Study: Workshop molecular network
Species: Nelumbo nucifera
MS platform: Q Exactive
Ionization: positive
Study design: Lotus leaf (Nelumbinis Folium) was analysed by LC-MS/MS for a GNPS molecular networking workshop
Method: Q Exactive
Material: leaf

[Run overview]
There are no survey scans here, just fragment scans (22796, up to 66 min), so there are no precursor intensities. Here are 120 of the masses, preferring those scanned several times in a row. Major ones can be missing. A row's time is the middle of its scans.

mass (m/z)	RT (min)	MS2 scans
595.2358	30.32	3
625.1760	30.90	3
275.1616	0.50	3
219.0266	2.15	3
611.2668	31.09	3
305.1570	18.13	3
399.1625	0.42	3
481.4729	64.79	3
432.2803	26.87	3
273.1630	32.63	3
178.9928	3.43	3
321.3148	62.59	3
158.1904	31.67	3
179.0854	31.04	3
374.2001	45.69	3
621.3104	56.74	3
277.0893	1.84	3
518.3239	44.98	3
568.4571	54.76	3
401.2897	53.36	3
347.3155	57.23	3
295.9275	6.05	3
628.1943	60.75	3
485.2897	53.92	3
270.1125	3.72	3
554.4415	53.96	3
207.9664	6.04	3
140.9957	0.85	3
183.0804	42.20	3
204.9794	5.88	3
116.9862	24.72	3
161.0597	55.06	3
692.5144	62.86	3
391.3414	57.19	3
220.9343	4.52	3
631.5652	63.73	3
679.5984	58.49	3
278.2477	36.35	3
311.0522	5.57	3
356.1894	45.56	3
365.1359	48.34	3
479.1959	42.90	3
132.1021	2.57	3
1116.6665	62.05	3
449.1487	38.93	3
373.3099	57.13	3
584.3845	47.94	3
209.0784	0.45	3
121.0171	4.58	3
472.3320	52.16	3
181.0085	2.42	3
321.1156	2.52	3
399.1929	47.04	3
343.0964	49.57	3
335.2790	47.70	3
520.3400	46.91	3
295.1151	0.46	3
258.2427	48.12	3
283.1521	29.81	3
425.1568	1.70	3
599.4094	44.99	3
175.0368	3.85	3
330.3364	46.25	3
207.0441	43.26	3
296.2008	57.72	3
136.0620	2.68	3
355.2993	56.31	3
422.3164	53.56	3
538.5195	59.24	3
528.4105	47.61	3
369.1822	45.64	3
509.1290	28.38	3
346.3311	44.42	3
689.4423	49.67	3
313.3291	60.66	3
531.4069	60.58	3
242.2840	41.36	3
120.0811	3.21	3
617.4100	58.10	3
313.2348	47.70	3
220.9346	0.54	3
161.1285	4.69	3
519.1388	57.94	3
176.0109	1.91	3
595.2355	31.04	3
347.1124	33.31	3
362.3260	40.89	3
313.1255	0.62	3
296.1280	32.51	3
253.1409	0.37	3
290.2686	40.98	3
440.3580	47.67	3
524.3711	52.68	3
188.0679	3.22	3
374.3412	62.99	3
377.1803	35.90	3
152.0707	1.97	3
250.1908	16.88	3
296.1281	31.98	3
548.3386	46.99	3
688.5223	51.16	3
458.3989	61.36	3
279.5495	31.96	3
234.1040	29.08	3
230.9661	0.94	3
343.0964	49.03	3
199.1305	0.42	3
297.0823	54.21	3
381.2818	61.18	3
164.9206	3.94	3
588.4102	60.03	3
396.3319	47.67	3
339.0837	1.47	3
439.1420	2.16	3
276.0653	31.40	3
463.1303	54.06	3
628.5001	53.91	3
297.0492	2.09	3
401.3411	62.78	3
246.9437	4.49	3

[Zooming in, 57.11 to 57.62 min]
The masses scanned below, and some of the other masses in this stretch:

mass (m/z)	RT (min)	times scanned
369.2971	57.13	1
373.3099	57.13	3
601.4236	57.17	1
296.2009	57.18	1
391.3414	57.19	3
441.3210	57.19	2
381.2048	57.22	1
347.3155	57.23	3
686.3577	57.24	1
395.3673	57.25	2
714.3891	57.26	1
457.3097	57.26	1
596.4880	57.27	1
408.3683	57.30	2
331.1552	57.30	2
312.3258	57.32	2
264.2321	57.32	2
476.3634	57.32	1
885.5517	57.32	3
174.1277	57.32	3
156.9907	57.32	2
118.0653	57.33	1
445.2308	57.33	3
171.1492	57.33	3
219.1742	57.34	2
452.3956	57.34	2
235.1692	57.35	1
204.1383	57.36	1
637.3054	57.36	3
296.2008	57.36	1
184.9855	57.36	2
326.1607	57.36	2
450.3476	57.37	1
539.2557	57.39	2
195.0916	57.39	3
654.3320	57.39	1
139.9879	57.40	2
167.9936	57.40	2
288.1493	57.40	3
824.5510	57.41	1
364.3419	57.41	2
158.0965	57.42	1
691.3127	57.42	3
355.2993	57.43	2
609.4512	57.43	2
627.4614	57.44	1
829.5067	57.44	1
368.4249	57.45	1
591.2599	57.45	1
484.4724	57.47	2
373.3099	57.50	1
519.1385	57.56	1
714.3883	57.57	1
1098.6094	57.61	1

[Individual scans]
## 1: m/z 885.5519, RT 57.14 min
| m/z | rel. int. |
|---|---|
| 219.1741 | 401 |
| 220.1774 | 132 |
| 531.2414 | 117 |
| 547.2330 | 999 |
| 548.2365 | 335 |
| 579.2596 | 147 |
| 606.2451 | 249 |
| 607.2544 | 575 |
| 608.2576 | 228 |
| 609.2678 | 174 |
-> [M+H]+ of C55H72N4O6; a weak lead is Pheophytin-b, C=Cc1c(C)c2cc3nc(c4c5[nH]c(cc6nc(cc1[nH]2)C(C=O)=C6CC)c(C)c5C(=O)C4C(=O)OC)C(CCC(=O)OCC=C(C)CCCC(C)CCCC(C)CCCC(C)C)C3C or something close to it. Confidence 0.51.
Fragment ions:
  607.2544 C35H35N4O6+
  579.2596 C34H35N4O5+
  547.2330 C33H31N4O4+
  531.2414 C35H33NO4+•
  219.1741 C15H23O+

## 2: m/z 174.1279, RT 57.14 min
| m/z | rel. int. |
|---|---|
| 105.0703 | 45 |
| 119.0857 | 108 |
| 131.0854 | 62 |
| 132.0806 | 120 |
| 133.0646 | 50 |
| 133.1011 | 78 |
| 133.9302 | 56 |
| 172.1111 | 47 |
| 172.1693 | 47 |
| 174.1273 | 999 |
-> Composition C12H16N+; not identified further. Confidence 0.99.
Fragment ions:
  174.1273 C12H16N+ precursor
  133.1011 C10H13+ (C2H3N lost)
  132.0806 C9H10N+ (C3H6 lost)
  131.0854 C10H11+ (C2H5N lost)
  119.0857 C9H11+ (C3H5N lost)
  105.0703 C8H9+ (C4H7N lost)

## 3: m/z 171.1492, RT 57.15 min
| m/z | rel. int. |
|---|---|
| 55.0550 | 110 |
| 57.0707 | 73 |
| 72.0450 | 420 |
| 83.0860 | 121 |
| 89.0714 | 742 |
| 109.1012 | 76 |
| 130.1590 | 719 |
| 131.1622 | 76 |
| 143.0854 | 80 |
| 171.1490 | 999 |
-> Tentatively 3-Cyclohexyl-1,1-dimethylurea, CN(C)C(=O)NC1CCCCC1 (C9H18N2O, [M+H]+). Confidence 0.51.
Fragment ions:
  171.1490 C9H19N2O+ precursor
  109.1012 C8H13+ (CH6N2O lost)
  89.0714 C3H9N2O+ (C6H10 lost)
  83.0860 C6H11+ (C3H8N2O lost)
  72.0450 C3H6NO+ (C6H13N lost)
  57.0707 C4H9+
  55.0550 C4H7+
Structure candidates for C9H18N2O [M+H]+, most likely first:
  3-Cyclohexyl-1,1-dimethylurea, CN(C)C(=O)NC1CCCCC1, p=0.51
  something else, p=0.49

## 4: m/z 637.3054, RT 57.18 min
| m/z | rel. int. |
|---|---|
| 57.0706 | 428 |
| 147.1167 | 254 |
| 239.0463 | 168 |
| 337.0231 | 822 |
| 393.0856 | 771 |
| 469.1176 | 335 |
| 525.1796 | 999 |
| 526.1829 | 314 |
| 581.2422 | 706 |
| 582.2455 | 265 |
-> Best ion formula, uncertain: C33H51O8P2+. Confidence 0.58.
Fragment ions:
  581.2422 C29H43O8P2+ (C4H8 lost)
  525.1796 C25H35O8P2+
  469.1176 C21H27O8P2+
  393.0856 C15H23O8P2+
  337.0231 C11H15O8P2+
  239.0463 C11H12O4P+
  147.1167 C11H15+
  57.0706 C4H9+
Structure candidates for C33H50O8P2 [M+H]+, most likely first:
  CC(C)(C)c1ccc(OP2(=O)OCC3(CO2)COP(=O)(Oc2ccc(C(C)(C)C)cc2C(C)(C)C)OC3)c(C(C)(C)C)c1, p=0.34
  something else, p=0.66

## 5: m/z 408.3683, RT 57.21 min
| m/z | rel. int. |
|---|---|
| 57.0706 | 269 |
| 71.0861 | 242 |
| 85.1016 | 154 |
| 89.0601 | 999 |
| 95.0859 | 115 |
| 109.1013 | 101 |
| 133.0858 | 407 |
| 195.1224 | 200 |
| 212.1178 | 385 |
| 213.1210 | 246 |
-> Ion C22H50NO5+, likely [M+NH4]+ of C22H46O5; structure open. Confidence 0.89.
Fragment ions:
  195.1224 C8H19O5+
  109.1013 C8H13+
  95.0859 C7H11+
  85.1016 C6H13+
  71.0861 C5H11+
  57.0706 C4H9+
Structure candidates for C22H46O5 [M+NH4]+, most likely first:
  2-[2-[2-(2-tetradecoxyethoxy)ethoxy]ethoxy]ethanol, CCCCCCCCCCCCCCOCCOCCOCCOCCO, p=0.44
  something else, p=0.56

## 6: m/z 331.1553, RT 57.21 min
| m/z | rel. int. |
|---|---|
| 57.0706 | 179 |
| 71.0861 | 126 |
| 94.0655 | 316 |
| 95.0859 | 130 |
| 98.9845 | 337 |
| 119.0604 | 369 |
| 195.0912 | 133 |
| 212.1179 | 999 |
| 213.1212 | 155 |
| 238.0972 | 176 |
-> Best ion formula, uncertain: C20H19N4O+. Confidence 0.69.
Fragment ions:
  238.0972 C14H12N3O+ (C6H7N lost)
  212.1179 C13H14N3+
  195.0912 C13H11N2+
  119.0604 C7H7N2+
  95.0859 C7H11+
  94.0655 C6H8N+
  71.0861 C5H11+
  57.0706 C4H9+
Structure candidates for C20H18N4O [M+H]+, most likely first:
  1-(N,N'-diphenylcarbamimidoyl)-3-phenylurea, O=C(NC(=Nc1ccccc1)Nc1ccccc1)Nc1ccccc1, p=0.33
  something else, p=0.67

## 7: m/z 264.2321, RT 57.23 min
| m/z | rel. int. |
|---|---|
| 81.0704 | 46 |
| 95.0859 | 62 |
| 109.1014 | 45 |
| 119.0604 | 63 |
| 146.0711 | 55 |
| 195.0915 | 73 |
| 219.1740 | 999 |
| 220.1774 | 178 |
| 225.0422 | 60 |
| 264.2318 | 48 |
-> Composition C17H30NO+; not identified further. Confidence 0.92. Class: Benzene and substituted derivatives.
Fragment ions:
  264.2318 C17H30NO+ precursor
  219.1740 C15H23O+ (C2H7N lost)
  109.1014 C8H13+
  95.0859 C7H11+
  81.0704 C6H9+

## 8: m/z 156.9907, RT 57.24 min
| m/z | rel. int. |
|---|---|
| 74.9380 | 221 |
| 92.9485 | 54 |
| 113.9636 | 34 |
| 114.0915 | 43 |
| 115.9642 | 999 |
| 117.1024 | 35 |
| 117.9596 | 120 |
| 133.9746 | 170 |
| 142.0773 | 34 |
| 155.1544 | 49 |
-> Likely inorganic or metal-containing ion. Confidence 0.80.

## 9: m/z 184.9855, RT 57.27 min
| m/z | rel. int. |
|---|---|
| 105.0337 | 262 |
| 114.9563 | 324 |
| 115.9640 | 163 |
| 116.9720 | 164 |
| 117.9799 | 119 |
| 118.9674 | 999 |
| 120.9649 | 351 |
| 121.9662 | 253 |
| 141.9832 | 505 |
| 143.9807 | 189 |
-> Likely inorganic or metal-containing ion. Confidence 0.80.

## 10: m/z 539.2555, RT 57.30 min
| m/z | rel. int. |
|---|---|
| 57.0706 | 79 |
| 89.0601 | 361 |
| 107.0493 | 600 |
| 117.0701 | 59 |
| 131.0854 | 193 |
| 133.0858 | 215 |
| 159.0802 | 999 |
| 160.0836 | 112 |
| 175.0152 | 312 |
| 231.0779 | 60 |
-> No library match. No formula scored well. By mass alone: 159.0802 C11H11O+, 133.0858 C6H13O3+, 131.0854 C10H11+, 117.0701 C9H9+, 107.0493 C7H7O+, 89.0601 C4H9O2+. Often a marker: 133.0858 (polyethylene glycol unit), 89.0601 (polyethylene glycol unit); isomers are possible.

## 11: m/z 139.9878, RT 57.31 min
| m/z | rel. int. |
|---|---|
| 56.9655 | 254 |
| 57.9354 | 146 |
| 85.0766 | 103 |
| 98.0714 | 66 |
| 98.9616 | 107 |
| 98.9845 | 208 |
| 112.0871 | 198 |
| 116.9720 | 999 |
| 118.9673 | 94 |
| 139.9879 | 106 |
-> Likely inorganic or metal-containing ion. Confidence 0.80.

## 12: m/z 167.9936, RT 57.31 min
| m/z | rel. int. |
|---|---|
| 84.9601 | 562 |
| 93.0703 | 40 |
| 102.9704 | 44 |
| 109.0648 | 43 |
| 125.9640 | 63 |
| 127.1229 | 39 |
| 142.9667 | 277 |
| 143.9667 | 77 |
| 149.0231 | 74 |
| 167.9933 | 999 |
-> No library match. No formula scored well.

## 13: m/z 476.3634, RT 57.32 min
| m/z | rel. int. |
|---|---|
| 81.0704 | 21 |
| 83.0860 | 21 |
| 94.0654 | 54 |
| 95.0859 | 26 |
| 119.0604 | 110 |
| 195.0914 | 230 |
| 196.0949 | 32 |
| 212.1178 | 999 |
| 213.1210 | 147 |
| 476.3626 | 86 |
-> Best ion formula, uncertain: C31H46N3O+. Confidence 0.58.
Fragment ions:
  476.3626 C31H46N3O+ precursor
  212.1178 C13H14N3+
  195.0914 C13H11N2+
  119.0604 C7H7N2+
  94.0654 C6H8N+

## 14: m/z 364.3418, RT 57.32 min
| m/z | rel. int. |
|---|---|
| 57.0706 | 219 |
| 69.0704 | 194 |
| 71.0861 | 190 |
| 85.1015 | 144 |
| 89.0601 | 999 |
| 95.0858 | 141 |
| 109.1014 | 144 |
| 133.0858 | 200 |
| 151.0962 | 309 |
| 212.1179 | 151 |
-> [M+NH4]+ of C20H42O4; a weak lead is 2-[2-(2-tetradecoxyethoxy)ethoxy]ethanol, CCCCCCCCCCCCCCOCCOCCOCCO or something close to it. Confidence 0.52. Class: Organooxygen compounds.
Fragment ions:
  151.0962 C6H15O4+
  109.1014 C8H13+
  95.0858 C7H11+
  85.1015 C6H13+
  71.0861 C5H11+
  69.0704 C5H9+
  57.0706 C4H9+
Structure candidates for C20H42O4 [M+NH4]+, most likely first:
  2-[2-(2-tetradecoxyethoxy)ethoxy]ethanol, CCCCCCCCCCCCCCOCCOCCOCCO, p=0.36
  something else, p=0.64

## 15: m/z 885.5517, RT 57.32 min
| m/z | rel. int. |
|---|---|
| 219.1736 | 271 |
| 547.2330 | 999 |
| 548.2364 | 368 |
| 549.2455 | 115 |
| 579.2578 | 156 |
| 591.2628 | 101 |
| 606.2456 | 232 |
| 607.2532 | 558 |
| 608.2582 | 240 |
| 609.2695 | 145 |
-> Best ion formula, uncertain: C55H73N4O6+. This scan alone may not settle the call.

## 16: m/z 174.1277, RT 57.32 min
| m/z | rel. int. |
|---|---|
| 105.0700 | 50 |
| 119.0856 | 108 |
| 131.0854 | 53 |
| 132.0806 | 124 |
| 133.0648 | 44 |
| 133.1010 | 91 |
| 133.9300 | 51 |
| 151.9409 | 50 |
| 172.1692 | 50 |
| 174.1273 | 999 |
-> Composition C12H16N+; not identified further. Confidence 0.99.
Fragment ions:
  174.1273 C12H16N+ precursor
  133.1010 C10H13+ (C2H3N lost)
  132.0806 C9H10N+ (C3H6 lost)
  131.0854 C10H11+ (C2H5N lost)
  119.0856 C9H11+ (C3H5N lost)
  105.0700 C8H9+ (C4H7N lost)

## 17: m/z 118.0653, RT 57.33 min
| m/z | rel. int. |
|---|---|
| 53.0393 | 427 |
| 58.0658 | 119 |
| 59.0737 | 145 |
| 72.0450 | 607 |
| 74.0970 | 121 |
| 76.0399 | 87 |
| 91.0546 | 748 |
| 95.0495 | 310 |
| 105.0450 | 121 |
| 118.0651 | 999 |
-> Composition C8H8N+; not identified further.

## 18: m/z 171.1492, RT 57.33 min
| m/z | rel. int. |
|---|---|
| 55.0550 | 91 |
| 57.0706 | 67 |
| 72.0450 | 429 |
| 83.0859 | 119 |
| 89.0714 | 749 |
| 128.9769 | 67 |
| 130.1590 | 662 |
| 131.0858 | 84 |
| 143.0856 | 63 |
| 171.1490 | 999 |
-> Tentatively 3-Cyclohexyl-1,1-dimethylurea, CN(C)C(=O)NC1CCCCC1 (C9H18N2O, [M+H]+). Confidence 0.51.
Fragment ions:
  171.1490 C9H19N2O+ precursor
  89.0714 C3H9N2O+ (C6H10 lost)
  83.0859 C6H11+ (C3H8N2O lost)
  72.0450 C3H6NO+ (C6H13N lost)
  57.0706 C4H9+
  55.0550 C4H7+
Structure candidates for C9H18N2O [M+H]+, most likely first:
  3-Cyclohexyl-1,1-dimethylurea, CN(C)C(=O)NC1CCCCC1, p=0.51
  something else, p=0.49

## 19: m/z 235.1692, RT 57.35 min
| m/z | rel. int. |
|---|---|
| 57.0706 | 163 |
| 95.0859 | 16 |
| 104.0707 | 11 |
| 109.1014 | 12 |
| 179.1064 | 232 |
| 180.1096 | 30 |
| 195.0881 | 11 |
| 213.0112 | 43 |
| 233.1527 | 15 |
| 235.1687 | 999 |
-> [M+H]+ of C15H22O2; a weak lead is 3,5-Ditert-butyl-4-hydroxybenzaldehyde, CC(C)(C)c1cc(C=O)cc(C(C)(C)C)c1O or something close to it. Confidence 0.55.
Fragment ions:
  235.1687 C15H23O2+ precursor
  179.1064 C11H15O2+ (C4H8 lost)
  109.1014 C8H13+
  95.0859 C7H11+
  57.0706 C4H9+
Structure candidates for C15H22O2 [M+H]+, most likely first:
  3,5-Ditert-butyl-4-hydroxybenzaldehyde, CC(C)(C)c1cc(C=O)cc(C(C)(C)C)c1O, p=0.42
  3,5-Di-tert-butylsalicylaldehyde, CC(C)(C)c1cc(C=O)c(O)c(C(C)(C)C)c1, p=0.06
  something else, p=0.52

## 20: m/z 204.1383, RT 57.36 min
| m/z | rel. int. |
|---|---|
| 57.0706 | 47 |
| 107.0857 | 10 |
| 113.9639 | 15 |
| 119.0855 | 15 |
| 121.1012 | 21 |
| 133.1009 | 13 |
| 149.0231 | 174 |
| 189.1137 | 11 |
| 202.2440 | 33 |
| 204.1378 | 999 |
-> Best ion formula, uncertain: C13H18NO+.

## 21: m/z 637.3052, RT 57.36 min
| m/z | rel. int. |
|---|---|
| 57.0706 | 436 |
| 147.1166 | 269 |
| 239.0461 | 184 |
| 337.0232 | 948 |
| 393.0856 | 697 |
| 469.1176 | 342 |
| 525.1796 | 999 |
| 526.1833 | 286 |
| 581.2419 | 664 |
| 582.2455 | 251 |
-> Best ion formula, uncertain: C33H51O8P2+. Confidence 0.58.
Fragment ions:
  581.2419 C29H43O8P2+ (C4H8 lost)
  525.1796 C25H35O8P2+
  469.1176 C21H27O8P2+
  393.0856 C15H23O8P2+
  337.0232 C11H15O8P2+
  239.0461 C11H12O4P+
  147.1166 C11H15+
  57.0706 C4H9+
Structure candidates for C33H50O8P2 [M+H]+, most likely first:
  CC(C)(C)c1ccc(OP2(=O)OCC3(CO2)COP(=O)(Oc2ccc(C(C)(C)C)cc2C(C)(C)C)OC3)c(C(C)(C)C)c1, p=0.34
  something else, p=0.66

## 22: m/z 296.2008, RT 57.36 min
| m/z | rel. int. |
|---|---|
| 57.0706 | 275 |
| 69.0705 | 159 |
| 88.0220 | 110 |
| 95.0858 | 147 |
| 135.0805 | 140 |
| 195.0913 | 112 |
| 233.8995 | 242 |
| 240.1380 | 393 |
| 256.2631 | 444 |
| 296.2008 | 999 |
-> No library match. No formula scored well. Losses from the precursor: C4H8 to 240.1380. By mass alone: 135.0805 C9H11O+, 95.0858 C7H11+.

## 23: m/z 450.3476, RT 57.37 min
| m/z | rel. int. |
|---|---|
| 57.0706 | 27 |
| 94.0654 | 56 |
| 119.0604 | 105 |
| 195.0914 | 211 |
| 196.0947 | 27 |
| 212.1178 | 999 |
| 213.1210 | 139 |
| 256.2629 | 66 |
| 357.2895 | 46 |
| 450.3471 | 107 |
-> Ion C29H44N3O+, likely [M+H]+ of C29H43N3O; structure open. Confidence 0.93.
Fragment ions:
  450.3471 C29H44N3O+ precursor
  357.2895 C23H37N2O+ (C6H7N lost)
  256.2629 C16H34NO+
  212.1178 C13H14N3+
  195.0914 C13H11N2+
  119.0604 C7H7N2+
  94.0654 C6H8N+
Structure candidates for C29H43N3O [M+H]+, most likely first:
  CCCCCCCCCCCCCCCC(=O)NC(=Nc1ccccc1)Nc1ccccc1 (in silico), p=0.22
  something else, p=0.78

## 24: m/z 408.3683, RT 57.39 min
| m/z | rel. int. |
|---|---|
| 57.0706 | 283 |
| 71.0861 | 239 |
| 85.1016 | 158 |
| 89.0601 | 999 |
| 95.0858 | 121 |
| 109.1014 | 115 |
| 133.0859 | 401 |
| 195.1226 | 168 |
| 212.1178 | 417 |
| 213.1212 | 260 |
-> Ion C22H50NO5+, likely [M+NH4]+ of C22H46O5; structure open. This scan alone may not settle the call. Confidence 0.83.
Fragment ions:
  195.1226 C8H19O5+
  109.1014 C8H13+
  95.0858 C7H11+
  85.1016 C6H13+
  71.0861 C5H11+
  57.0706 C4H9+
Structure candidates for C22H46O5 [M+NH4]+, most likely first:
  2-[2-[2-(2-tetradecoxyethoxy)ethoxy]ethoxy]ethanol, CCCCCCCCCCCCCCOCCOCCOCCOCCO, p=0.36
  something else, p=0.64

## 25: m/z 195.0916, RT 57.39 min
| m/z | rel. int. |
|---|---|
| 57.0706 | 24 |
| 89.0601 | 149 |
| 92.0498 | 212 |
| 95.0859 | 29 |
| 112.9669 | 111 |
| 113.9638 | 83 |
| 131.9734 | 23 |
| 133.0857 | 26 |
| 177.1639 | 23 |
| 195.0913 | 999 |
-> Best ion formula, uncertain: C13H11N2+. Possibly formed in the source.

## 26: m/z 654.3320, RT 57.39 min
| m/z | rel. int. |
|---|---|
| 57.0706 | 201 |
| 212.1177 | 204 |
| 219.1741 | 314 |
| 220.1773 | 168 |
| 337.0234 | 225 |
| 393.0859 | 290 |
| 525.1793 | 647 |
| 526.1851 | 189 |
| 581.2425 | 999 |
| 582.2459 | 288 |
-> Best ion formula, uncertain: C42H44N3O4+. Confidence 0.58.
Fragment ions:
  581.2425 C38H33N2O4+ (C4H11N lost)
  219.1741 C15H23O+
  212.1177 C13H14N3+
  57.0706 C4H9+

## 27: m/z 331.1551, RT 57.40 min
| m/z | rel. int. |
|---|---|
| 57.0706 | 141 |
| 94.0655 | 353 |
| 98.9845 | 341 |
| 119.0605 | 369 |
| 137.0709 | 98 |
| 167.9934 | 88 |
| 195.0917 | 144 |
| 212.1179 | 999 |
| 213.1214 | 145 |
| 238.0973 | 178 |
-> Best ion formula, uncertain: C20H19N4O+. Confidence 0.69. Class: Benzene and substituted derivatives.
Fragment ions:
  238.0973 C14H12N3O+ (C6H7N lost)
  212.1179 C13H14N3+
  195.0917 C13H11N2+
  137.0709 C7H9N2O+
  119.0605 C7H7N2+
  94.0655 C6H8N+
  57.0706 C4H9+
Structure candidates for C20H18N4O [M+H]+, most likely first:
  1-(N,N'-diphenylcarbamimidoyl)-3-phenylurea, O=C(NC(=Nc1ccccc1)Nc1ccccc1)Nc1ccccc1, p=0.34
  something else, p=0.66

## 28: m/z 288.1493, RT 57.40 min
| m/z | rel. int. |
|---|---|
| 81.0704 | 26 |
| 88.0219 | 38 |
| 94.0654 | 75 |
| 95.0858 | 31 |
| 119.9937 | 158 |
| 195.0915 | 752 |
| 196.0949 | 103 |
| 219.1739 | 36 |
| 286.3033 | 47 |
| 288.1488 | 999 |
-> [M+H]+ of C19H17N3; a weak lead is Triphenylguanidine, c1ccc(N=C(Nc2ccccc2)Nc2ccccc2)cc1 or something close to it. Confidence 0.56.
Fragment ions:
  288.1488 C19H18N3+ precursor
  195.0915 C13H11N2+ (C6H7N lost)
  95.0858 C7H11+
  94.0654 C6H8N+
Structure candidates for C19H17N3 [M+H]+, most likely first:
  Triphenylguanidine, c1ccc(N=C(Nc2ccccc2)Nc2ccccc2)cc1, p=0.46
  C.I. Basic Red 9, N=C1C=CC(=C(c2ccc(N)cc2)c2ccc(N)cc2)C=C1, p=0.03
  something else, p=0.51

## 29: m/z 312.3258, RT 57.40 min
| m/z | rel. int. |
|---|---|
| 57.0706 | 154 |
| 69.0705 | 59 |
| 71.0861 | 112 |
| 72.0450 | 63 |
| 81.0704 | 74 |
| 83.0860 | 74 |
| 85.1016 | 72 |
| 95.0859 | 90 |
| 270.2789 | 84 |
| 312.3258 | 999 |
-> Ion C20H42NO+, likely [M+H]+ of C20H41NO; structure open. Confidence 0.81.
Fragment ions:
  312.3258 C20H42NO+ precursor
  270.2789 C17H36NO+ (C3H6 lost)
  95.0859 C7H11+
  85.1016 C6H13+
  83.0860 C6H11+
  81.0704 C6H9+
  72.0450 C3H6NO+
  71.0861 C5H11+
  69.0705 C5H9+
  57.0706 C4H9+

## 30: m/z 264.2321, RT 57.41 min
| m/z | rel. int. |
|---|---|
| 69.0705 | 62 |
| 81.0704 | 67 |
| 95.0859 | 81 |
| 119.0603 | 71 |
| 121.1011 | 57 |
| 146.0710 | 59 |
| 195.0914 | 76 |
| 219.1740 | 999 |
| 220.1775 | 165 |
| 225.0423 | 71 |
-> Composition C17H30NO+; not identified further. Confidence 0.92.
Fragment ions:
  219.1740 C15H23O+ (C2H7N lost)
  121.1011 C9H13+
  95.0859 C7H11+
  81.0704 C6H9+
  69.0705 C5H9+

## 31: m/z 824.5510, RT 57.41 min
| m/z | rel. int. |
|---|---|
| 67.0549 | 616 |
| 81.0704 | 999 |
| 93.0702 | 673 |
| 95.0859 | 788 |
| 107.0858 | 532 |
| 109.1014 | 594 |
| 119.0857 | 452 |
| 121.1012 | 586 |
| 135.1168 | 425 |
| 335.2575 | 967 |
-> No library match. No formula scored well. By mass alone: 135.1168 C10H15+, 121.1012 C9H13+, 119.0857 C9H11+, 109.1014 C8H13+, 107.0858 C8H11+, 95.0859 C7H11+, 93.0702 C7H9+, 81.0704 C6H9+.

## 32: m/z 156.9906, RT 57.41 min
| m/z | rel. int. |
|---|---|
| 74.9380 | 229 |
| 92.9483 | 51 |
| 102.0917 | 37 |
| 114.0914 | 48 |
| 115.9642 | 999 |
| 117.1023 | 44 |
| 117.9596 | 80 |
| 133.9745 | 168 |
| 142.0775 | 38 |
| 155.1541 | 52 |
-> Likely inorganic or metal-containing ion. Confidence 0.80.

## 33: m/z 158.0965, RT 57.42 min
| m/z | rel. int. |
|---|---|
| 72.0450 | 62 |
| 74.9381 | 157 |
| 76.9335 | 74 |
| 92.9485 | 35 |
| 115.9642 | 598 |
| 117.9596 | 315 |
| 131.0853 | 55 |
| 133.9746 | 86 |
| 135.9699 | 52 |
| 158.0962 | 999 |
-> Best ion formula, uncertain: C11H12N+. This spectrum alone may not be enough to confirm it.

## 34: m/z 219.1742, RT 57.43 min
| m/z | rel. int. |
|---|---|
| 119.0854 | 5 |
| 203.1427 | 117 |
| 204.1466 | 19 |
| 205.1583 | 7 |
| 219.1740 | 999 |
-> Composition C15H23O+; not identified further. Possibly formed in the source. Confidence 0.99.
Fragment ions:
  219.1740 C15H23O+ precursor
  205.1583 C14H21O+ (CH2 lost)
  203.1427 C14H19O+ (CH4 lost)
  119.0854 C9H11+

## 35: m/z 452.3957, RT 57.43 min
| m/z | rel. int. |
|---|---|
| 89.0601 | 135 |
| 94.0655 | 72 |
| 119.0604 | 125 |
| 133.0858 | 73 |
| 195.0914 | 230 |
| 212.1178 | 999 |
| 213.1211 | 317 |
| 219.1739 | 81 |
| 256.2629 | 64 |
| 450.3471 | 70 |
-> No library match. No formula scored well. By mass alone: 133.0858 C6H13O3+, 119.0604 C7H7N2+, 94.0655 C6H8N+, 89.0601 C4H9O2+.

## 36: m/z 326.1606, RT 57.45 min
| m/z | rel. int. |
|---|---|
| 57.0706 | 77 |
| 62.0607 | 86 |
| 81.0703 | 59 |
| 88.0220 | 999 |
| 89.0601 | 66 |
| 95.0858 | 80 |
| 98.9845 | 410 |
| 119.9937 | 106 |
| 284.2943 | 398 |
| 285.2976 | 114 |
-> Ion C17H28NOS2+, likely [M+H]+ of C17H27NOS2; structure open. Confidence 0.87.
Fragment ions:
  119.9937 C3H6NS2+
  95.0858 C7H11+
  88.0220 C3H6NS+
  81.0703 C6H9+
  62.0607 C2H8NO+
  57.0706 C4H9+
Structure candidates for C17H27NOS2 [M+H]+, most likely first:
  CN(C)C(=S)Sc1cc(C(C)(C)C)c(O)c(C(C)(C)C)c1, p=0.58
  something else, p=0.42

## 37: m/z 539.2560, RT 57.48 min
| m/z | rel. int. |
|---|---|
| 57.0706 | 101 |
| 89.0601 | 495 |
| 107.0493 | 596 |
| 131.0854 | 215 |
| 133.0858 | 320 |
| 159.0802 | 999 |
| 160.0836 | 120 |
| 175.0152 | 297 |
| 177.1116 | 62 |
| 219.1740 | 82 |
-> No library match. No formula scored well. By mass alone: 159.0802 C11H11O+, 133.0858 C6H13O3+, 131.0854 C10H11+, 107.0493 C7H7O+, 89.0601 C4H9O2+. Often a marker: 133.0858 (polyethylene glycol unit), 89.0601 (polyethylene glycol unit); isomers are possible.

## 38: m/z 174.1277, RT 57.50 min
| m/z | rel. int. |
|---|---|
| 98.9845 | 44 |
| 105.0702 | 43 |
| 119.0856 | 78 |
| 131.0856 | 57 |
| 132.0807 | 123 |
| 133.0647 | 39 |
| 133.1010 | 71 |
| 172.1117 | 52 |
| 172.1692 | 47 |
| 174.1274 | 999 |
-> Composition C12H16N+; not identified further. Confidence 0.99.
Fragment ions:
  174.1274 C12H16N+ precursor
  133.1010 C10H13+ (C2H3N lost)
  132.0807 C9H10N+ (C3H6 lost)
  131.0856 C10H11+ (C2H5N lost)
  119.0856 C9H11+ (C3H5N lost)
  105.0702 C8H9+ (C4H7N lost)

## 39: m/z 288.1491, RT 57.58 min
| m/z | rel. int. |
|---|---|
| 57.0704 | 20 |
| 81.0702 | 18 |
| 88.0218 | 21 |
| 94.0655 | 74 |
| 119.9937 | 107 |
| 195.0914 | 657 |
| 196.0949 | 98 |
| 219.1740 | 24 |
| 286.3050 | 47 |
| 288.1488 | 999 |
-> [M+H]+ of C19H17N3; a weak lead is Triphenylguanidine, c1ccc(N=C(Nc2ccccc2)Nc2ccccc2)cc1 or something close to it. Confidence 0.56. Class: Benzene and substituted derivatives.
Fragment ions:
  288.1488 C19H18N3+ precursor
  195.0914 C13H11N2+ (C6H7N lost)
  94.0655 C6H8N+
Structure candidates for C19H17N3 [M+H]+, most likely first:
  Triphenylguanidine, c1ccc(N=C(Nc2ccccc2)Nc2ccccc2)cc1, p=0.46
  C.I. Basic Red 9, N=C1C=CC(=C(c2ccc(N)cc2)c2ccc(N)cc2)C=C1, p=0.03
  something else, p=0.51

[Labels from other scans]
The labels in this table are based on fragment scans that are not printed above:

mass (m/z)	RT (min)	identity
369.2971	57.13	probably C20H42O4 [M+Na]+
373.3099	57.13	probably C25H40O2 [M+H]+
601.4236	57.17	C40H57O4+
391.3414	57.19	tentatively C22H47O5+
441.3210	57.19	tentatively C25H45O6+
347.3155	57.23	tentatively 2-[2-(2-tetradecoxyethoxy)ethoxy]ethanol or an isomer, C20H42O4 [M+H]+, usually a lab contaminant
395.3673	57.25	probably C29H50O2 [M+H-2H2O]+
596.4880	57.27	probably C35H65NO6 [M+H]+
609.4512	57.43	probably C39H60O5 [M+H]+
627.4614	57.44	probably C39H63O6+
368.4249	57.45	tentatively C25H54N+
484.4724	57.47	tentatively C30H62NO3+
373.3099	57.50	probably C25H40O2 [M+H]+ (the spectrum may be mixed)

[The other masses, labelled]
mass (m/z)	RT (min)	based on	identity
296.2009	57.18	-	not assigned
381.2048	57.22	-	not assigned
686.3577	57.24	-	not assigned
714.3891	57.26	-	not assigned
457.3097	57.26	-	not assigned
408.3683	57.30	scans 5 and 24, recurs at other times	probably C22H46O5 [M+NH4]+ (perhaps background, or a peak's tail)
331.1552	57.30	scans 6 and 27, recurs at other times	tentatively C20H19N4O+ (perhaps background, or a peak's tail)
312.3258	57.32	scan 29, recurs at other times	probably C20H41NO [M+H]+ (perhaps background, or a peak's tail)
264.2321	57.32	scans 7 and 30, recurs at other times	C17H30NO+ (perhaps background, or a peak's tail)
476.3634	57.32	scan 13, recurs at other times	tentatively C31H46N3O+ (perhaps background, or a peak's tail)
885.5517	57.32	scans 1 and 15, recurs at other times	tentatively Pheophytin-b or an isomer, C55H72N4O6 [M+H]+ (perhaps background, or a peak's tail)
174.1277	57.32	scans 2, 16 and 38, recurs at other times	C12H16N+ (perhaps background, or a peak's tail)
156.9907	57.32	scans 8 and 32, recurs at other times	probably an inorganic or metal-containing ion (perhaps background, or a peak's tail)
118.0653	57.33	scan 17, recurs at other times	probably C8H8N+ (perhaps background, or a peak's tail)
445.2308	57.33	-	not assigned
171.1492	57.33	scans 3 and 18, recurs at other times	tentatively 3-Cyclohexyl-1,1-dimethylurea, C9H18N2O [M+H]+ (perhaps background, or a peak's tail)
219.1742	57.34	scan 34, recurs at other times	C15H23O+ (perhaps background, or a peak's tail)
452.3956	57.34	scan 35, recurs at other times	not assigned (perhaps background, or a peak's tail)
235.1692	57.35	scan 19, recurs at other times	tentatively 3,5-Ditert-butyl-4-hydroxybenzaldehyde or an isomer, C15H22O2 [M+H]+, usually a lab contaminant (perhaps background, or a peak's tail)
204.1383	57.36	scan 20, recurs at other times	tentatively C13H18NO+ (perhaps background, or a peak's tail)
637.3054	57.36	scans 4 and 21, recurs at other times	tentatively C33H51O8P2+ (perhaps background, or a peak's tail)
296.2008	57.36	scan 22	not assigned
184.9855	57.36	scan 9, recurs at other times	probably an inorganic or metal-containing ion (perhaps background, or a peak's tail)
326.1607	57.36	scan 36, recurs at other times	probably C17H27NOS2 [M+H]+ (perhaps background, or a peak's tail)
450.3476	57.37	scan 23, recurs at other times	probably C29H43N3O [M+H]+ (perhaps background, or a peak's tail)
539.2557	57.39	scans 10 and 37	not assigned
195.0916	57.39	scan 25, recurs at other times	tentatively C13H11N2+ (perhaps background, or a peak's tail)
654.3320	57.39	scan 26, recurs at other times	tentatively C42H44N3O4+ (perhaps background, or a peak's tail)
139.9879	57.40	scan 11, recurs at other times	probably an inorganic or metal-containing ion (perhaps background, or a peak's tail)
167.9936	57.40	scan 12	not assigned
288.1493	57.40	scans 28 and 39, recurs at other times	tentatively Triphenylguanidine or an isomer, C19H17N3 [M+H]+, usually a lab contaminant (perhaps background, or a peak's tail)
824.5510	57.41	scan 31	not assigned
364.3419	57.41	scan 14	tentatively 2-[2-(2-tetradecoxyethoxy)ethoxy]ethanol or an isomer, C20H42O4 [M+NH4]+, usually a lab contaminant
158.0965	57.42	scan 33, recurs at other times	tentatively C11H12N+ (perhaps background, or a peak's tail)
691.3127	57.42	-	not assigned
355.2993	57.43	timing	probably [M+H-H2O]+ of the molecule that gives 373.3099 (C25H40O2)
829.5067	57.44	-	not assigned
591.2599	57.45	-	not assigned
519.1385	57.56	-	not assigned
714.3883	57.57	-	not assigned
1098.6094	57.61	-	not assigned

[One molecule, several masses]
- At 57.50 min, 2 masses probably come from one molecule, C25H40O2: 373.3099 [M+H]+ and 355.2993 [M+H-H2O]+.